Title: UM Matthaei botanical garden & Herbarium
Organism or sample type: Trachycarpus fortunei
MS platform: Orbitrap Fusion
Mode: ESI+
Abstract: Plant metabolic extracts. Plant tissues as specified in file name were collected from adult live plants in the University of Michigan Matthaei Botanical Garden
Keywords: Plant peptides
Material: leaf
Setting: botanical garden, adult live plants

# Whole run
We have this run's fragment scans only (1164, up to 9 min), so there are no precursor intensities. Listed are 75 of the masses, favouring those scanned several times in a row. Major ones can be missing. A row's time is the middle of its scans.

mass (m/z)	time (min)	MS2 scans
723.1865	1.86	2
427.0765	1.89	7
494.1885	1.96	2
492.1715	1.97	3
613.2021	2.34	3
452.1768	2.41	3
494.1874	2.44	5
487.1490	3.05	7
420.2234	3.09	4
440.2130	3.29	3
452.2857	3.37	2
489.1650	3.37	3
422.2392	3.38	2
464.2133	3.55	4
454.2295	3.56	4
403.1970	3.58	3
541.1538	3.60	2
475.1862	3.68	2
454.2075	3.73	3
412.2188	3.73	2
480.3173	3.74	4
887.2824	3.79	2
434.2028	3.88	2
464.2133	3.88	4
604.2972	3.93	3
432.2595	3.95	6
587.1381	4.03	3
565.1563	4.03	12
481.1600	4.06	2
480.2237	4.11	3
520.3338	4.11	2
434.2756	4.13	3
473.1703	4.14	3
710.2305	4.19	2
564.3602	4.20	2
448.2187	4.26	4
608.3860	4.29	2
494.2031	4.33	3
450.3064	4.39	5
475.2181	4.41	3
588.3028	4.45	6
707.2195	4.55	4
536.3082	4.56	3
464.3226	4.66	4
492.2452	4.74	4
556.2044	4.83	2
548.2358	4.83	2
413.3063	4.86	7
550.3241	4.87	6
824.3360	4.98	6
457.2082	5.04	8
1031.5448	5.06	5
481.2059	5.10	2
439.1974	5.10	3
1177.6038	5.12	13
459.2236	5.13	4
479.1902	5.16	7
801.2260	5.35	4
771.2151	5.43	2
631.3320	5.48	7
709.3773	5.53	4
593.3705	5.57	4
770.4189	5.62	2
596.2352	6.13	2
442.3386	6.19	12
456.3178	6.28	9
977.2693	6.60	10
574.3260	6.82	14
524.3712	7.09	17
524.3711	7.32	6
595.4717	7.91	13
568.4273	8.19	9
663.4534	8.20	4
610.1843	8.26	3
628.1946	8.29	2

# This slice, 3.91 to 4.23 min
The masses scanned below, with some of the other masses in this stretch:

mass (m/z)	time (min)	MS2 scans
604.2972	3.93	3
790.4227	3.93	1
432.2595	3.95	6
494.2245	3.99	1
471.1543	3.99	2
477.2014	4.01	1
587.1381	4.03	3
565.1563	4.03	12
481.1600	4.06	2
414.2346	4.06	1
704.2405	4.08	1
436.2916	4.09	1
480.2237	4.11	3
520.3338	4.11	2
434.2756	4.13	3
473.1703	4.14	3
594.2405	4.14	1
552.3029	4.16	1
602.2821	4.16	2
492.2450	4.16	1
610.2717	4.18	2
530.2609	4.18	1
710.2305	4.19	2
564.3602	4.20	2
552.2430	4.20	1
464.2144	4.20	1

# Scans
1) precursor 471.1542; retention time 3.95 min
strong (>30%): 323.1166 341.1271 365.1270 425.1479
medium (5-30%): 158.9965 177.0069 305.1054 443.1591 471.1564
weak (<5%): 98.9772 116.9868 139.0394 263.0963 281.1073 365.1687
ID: Losses from the precursor: CO to 443.1591, CH2O2 to 425.1479.

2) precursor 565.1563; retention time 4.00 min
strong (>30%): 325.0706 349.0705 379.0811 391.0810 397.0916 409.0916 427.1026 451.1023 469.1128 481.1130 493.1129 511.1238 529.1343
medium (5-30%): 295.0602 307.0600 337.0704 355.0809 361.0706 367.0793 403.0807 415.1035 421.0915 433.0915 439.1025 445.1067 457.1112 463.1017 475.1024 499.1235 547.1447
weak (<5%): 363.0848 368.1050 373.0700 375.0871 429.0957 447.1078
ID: Ion formula C26H29O14+; adduct and structure open. Class: Flavonoids.
Peaks: 295.0602 C17H11O5+ | 307.0600 C18H11O5+ | 325.0706 C18H13O6+ | 337.0704 C19H13O6+ | 355.0809 C19H15O7+ | 397.0916 C21H17O8+ | 403.0807 C23H15O7+ | 415.1035 C21H19O9+ | 421.0915 C23H17O8+ | 427.1026 C22H19O9+ | 433.0915 C24H17O8+ | 439.1025 C23H19O9+ | 451.1023 C24H19O9+ | 457.1112 C23H21O10+ | 463.1017 C25H19O9+ | 469.1128 C24H21O10+ | 475.1024 C26H19O9+ | 481.1130 C25H21O10+ | 493.1129 C26H21O10+ | 499.1235 C25H23O11+ | 511.1238 C26H23O11+ | 529.1343 C26H25O12+ | 547.1447 C26H27O13+

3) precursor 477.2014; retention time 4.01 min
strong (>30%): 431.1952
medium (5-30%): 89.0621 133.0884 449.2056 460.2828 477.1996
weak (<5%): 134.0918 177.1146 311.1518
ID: Losses from the precursor: CO to 449.2056, CH2O2 to 431.1952.

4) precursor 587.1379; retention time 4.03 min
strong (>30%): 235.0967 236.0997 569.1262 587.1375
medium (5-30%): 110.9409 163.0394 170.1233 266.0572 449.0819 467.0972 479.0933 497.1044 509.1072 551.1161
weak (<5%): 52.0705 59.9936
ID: C26H28NaO14+; most likely C26H28O14 as [M+Na]+. No structure assigned. Class: Flavonoids.
Possible structures for C26H28O14 [M+Na]+ (probability): Schaftoside, O=c1cc(-c2ccc(O)cc2)oc2c(C3OCC(O)C(O)C3O)c(O)c(C3OC(CO)C(O)C(O)C3O)c(O)c12 (26%) | Isoschaftoside, O=c1cc(-c2ccc(O)cc2)oc2c(C3OC(CO)C(O)C(O)C3O)c(O)c(C3OCC(O)C(O)C3O)c(O)c12 (13%) | Apigenin 6-C-glucoside 8-C-arabinoside, O=c1cc(-c2ccc(O)cc2)oc2c(C3OC(CO)C(O)C3O)c(O)c(C3OC(CO)C(O)C(O)C3O)c(O)c12 (9%) | 6-C-(alpha-arabinosyl)-8-C-(beta-arabinosyl)chrysoeriol, COc1cc(-c2cc(=O)c3c(O)c(C4OCC(O)C(O)C4O)c(O)c(C4OCC(O)C(O)C4O)c3o2)ccc1O (4%) | CC(O)C(O)C(O)C(=O)c1c(O)c(C2OC(CO)C(O)C(O)C2O)c(O)c2c(=O)cc(-c3ccc(O)cc3)oc12 (3%) | none of these (45%)
Peaks: 163.0394 C9H7O3+ | 235.0967 C13H15O4+ | 479.0933 C23H20NaO10+ | 497.1044 C23H22NaO11+ | 569.1262 C26H26NaO13+ | 587.1375 C26H28NaO14+ precursor

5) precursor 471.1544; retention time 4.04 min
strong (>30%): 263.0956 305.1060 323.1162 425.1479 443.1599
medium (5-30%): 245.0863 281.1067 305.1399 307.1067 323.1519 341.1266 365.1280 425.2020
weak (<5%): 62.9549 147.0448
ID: Tentative formulas, best first: C18H31O12S+ 0.28; C19H27N4O8S+ 0.17. Losses from the precursor: CO to 443.1599, CH2O2 to 425.1479.

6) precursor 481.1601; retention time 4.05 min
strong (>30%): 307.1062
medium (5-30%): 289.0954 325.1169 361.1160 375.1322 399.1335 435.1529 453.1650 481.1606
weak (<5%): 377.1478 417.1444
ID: Reads as metal adduct ion.

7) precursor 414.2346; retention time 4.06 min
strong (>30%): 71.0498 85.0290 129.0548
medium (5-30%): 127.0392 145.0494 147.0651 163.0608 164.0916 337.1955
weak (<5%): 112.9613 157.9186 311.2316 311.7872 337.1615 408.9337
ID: C17H36NO10+; most likely C17H32O10 as [M+NH4]+. No structure assigned. Class: Fatty Acyls.
Peaks: 71.0498 C4H7O+ | 85.0290 C4H5O2+ | 127.0392 C6H7O3+ | 129.0548 C6H9O3+ | 145.0494 C6H9O4+ | 147.0651 C6H11O4+ | 163.0608 C6H11O5+ | 164.0916 C6H14NO4+

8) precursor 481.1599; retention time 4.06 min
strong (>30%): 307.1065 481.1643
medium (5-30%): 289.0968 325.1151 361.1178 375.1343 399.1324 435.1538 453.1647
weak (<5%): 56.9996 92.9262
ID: Reads as metal adduct ion.

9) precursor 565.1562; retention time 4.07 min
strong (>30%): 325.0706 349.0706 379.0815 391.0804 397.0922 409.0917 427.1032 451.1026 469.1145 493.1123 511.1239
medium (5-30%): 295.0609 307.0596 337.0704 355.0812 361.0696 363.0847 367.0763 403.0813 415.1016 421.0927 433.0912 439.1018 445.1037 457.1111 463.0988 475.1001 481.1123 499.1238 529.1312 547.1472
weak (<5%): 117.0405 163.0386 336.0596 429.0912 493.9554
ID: Appears at about the same time as scan 4, and the two masses fit one molecule, C26H28O14, as [M+Na]+ there and [M+H]+ here. So this ion is probably C26H29O14+.
Peaks: 295.0609 C17H11O5+ | 307.0596 C18H11O5+ | 325.0706 C18H13O6+ | 337.0704 C19H13O6+ | 355.0812 C19H15O7+ | 397.0922 C21H17O8+ | 403.0813 C23H15O7+ | 415.1016 C21H19O9+ | 421.0927 C23H17O8+ | 427.1032 C22H19O9+ | 433.0912 C24H17O8+ | 439.1018 C23H19O9+ | 451.1026 C24H19O9+ | 469.1145 C24H21O10+ | 481.1123 C25H21O10+ | 493.1123 C26H21O10+ | 499.1238 C25H23O11+ | 511.1239 C26H23O11+ | 547.1472 C26H27O13+

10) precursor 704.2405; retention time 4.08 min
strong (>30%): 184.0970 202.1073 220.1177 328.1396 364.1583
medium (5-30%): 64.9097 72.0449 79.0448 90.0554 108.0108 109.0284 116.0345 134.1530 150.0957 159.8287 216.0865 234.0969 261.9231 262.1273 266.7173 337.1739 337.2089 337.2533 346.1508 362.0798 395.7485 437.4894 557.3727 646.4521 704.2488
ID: Tentative composition C30H42NO18+. A better scan would help confirm this.
Peaks: 109.0284 C6H5O2+ | 184.0970 C9H14NO3+ | 202.1073 C9H16NO4+ | 216.0865 C9H14NO5+ | 220.1177 C9H18NO5+ | 234.0969 C9H16NO6+ | 328.1396 C15H22NO7+ | 337.2533 C24H33O+ | 346.1508 C15H24NO8+ | 704.2488 C30H42NO18+ precursor

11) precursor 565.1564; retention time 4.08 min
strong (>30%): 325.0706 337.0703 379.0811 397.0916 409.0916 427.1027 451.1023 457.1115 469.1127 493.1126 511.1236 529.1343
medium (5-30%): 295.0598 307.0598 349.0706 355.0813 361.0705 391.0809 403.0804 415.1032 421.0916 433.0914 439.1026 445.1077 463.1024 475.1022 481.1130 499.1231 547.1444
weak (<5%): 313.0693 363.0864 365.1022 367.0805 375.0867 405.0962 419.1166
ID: Appears at about the same time as scan 4, and the two masses fit one molecule, C26H28O14, as [M+Na]+ there and [M+H]+ here. The ion is then C26H29O14+.
Peaks: 295.0598 C17H11O5+ | 307.0598 C18H11O5+ | 325.0706 C18H13O6+ | 337.0703 C19H13O6+ | 355.0813 C19H15O7+ | 367.0805 C20H15O7+ | 397.0916 C21H17O8+ | 403.0804 C23H15O7+ | 415.1032 C21H19O9+ | 421.0916 C23H17O8+ | 427.1027 C22H19O9+ | 433.0914 C24H17O8+ | 439.1026 C23H19O9+ | 451.1023 C24H19O9+ | 457.1115 C23H21O10+ | 463.1024 C25H19O9+ | 469.1127 C24H21O10+ | 475.1022 C26H19O9+ | 481.1130 C25H21O10+ | 493.1126 C26H21O10+ | 499.1231 C25H23O11+ | 511.1236 C26H23O11+ | 529.1343 C26H25O12+ | 547.1444 C26H27O13+

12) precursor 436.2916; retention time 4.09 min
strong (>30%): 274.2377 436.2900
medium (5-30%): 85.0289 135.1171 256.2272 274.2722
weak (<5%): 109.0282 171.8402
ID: A weak lead: HexCer 15:0;O2, C21H41NO8, [M+H]+.
Peaks: 85.0289 C4H5O2+ | 135.1171 C10H15+ | 256.2272 C15H30NO2+ | 274.2377 C15H32NO3+ | 436.2900 C21H42NO8+ precursor

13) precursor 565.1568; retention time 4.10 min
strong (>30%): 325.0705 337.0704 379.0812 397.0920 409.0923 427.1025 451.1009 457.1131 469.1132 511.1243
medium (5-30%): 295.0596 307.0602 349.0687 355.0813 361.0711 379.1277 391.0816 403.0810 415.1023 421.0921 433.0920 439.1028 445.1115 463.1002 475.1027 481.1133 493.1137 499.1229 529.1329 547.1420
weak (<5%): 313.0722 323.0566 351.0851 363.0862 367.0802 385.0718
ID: Comes out with scan 4, and together they fit one molecule, C26H28O14, as [M+Na]+ there and [M+H]+ here. So this ion is probably C26H29O14+.
Peaks: 295.0596 C17H11O5+ | 307.0602 C18H11O5+ | 313.0722 C17H13O6+ | 323.0566 C18H11O6+ | 325.0705 C18H13O6+ | 337.0704 C19H13O6+ | 351.0851 C20H15O6+ | 355.0813 C19H15O7+ | 397.0920 C21H17O8+ | 403.0810 C23H15O7+ | 415.1023 C21H19O9+ | 421.0921 C23H17O8+ | 427.1025 C22H19O9+ | 433.0920 C24H17O8+ | 439.1028 C23H19O9+ | 445.1115 C22H21O10+ | 451.1009 C24H19O9+ | 457.1131 C23H21O10+ | 469.1132 C24H21O10+ | 475.1027 C26H19O9+ | 481.1133 C25H21O10+ | 493.1137 C26H21O10+ | 499.1229 C25H23O11+ | 511.1243 C26H23O11+ | 529.1329 C26H25O12+

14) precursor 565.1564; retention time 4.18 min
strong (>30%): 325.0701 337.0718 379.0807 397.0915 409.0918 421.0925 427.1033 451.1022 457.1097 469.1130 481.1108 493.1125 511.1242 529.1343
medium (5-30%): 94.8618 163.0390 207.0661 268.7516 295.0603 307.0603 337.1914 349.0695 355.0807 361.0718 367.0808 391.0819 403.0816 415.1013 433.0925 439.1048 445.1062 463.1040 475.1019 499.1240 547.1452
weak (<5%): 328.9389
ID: Appears at about the same time as scan 4, and the two masses fit one molecule, C26H28O14, as [M+Na]+ there and [M+H]+ here. That would make the ion C26H29O14+.
Peaks: 163.0390 C9H7O3+ | 207.0661 C11H11O4+ | 295.0603 C17H11O5+ | 307.0603 C18H11O5+ | 325.0701 C18H13O6+ | 337.0718 C19H13O6+ | 355.0807 C19H15O7+ | 367.0808 C20H15O7+ | 397.0915 C21H17O8+ | 403.0816 C23H15O7+ | 415.1013 C21H19O9+ | 421.0925 C23H17O8+ | 427.1033 C22H19O9+ | 433.0925 C24H17O8+ | 439.1048 C23H19O9+ | 451.1022 C24H19O9+ | 463.1040 C25H19O9+ | 469.1130 C24H21O10+ | 475.1019 C26H19O9+ | 493.1125 C26H21O10+ | 499.1240 C25H23O11+ | 511.1242 C26H23O11+ | 529.1343 C26H25O12+ | 547.1452 C26H27O13+

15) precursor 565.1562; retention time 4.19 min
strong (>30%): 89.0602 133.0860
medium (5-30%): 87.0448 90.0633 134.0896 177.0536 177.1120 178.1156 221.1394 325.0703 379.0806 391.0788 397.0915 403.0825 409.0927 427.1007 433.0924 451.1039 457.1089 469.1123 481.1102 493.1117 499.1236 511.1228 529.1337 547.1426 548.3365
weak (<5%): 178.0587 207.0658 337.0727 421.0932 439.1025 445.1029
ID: Appears at about the same time as scan 4, and together they fit one molecule, C26H28O14, as [M+Na]+ there and [M+H]+ here. That would make the ion C26H29O14+.
Possible structures for C26H28O14 [M+H]+ (probability): Schaftoside, O=c1cc(-c2ccc(O)cc2)oc2c(C3OCC(O)C(O)C3O)c(O)c(C3OC(CO)C(O)C(O)C3O)c(O)c12 (11%) | Isoschaftoside, O=c1cc(-c2ccc(O)cc2)oc2c(C3OC(CO)C(O)C(O)C3O)c(O)c(C3OCC(O)C(O)C3O)c(O)c12 (9%) | none of these (80%)
Peaks: 87.0448 C4H7O2+ | 89.0602 C4H9O2+ | 133.0860 C6H13O3+ | 177.1120 C8H17O4+ | 221.1394 C10H21O5+ | 325.0703 C18H13O6+ | 397.0915 C21H17O8+ | 403.0825 C23H15O7+ | 421.0932 C23H17O8+ | 427.1007 C22H19O9+ | 433.0924 C24H17O8+ | 439.1025 C23H19O9+ | 451.1039 C24H19O9+ | 469.1123 C24H21O10+ | 493.1117 C26H21O10+ | 499.1236 C25H23O11+ | 511.1228 C26H23O11+ | 529.1337 C26H25O12+ | 547.1426 C26H27O13+

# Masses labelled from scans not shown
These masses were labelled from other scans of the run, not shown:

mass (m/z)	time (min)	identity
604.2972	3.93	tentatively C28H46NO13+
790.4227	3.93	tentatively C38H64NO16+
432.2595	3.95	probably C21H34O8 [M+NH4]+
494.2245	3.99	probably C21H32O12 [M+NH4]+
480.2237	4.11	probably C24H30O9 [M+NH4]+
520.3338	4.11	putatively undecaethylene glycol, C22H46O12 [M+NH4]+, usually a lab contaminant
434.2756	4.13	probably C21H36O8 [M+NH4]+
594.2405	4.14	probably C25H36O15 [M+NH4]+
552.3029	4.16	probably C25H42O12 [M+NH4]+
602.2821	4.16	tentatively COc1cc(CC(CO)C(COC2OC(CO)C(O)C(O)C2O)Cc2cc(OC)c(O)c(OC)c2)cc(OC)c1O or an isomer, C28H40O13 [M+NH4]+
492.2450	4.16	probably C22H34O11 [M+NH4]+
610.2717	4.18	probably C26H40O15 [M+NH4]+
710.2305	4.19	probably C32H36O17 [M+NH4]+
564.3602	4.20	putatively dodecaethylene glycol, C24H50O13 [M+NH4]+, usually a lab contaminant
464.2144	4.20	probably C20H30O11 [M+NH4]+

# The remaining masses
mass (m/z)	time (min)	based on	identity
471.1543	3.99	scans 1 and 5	unlabelled
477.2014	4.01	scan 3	unlabelled
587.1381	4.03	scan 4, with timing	probably [M+Na]+ of the molecule that gives 565.1563 (C26H28O14)
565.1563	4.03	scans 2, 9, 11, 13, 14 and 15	probably C26H28O14 [M+H]+
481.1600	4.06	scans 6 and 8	probably a metal adduct ion
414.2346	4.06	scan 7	probably C17H32O10 [M+NH4]+
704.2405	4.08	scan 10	tentatively C30H42NO18+
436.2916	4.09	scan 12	tentatively HexCer 15:0;O2, C21H41NO8 [M+H]+
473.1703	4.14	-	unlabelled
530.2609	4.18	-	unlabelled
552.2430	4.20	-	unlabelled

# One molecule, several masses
- At 4.03 min, 2 masses probably come from one molecule, C26H28O14: 565.1563 [M+H]+ and 587.1381 [M+Na]+.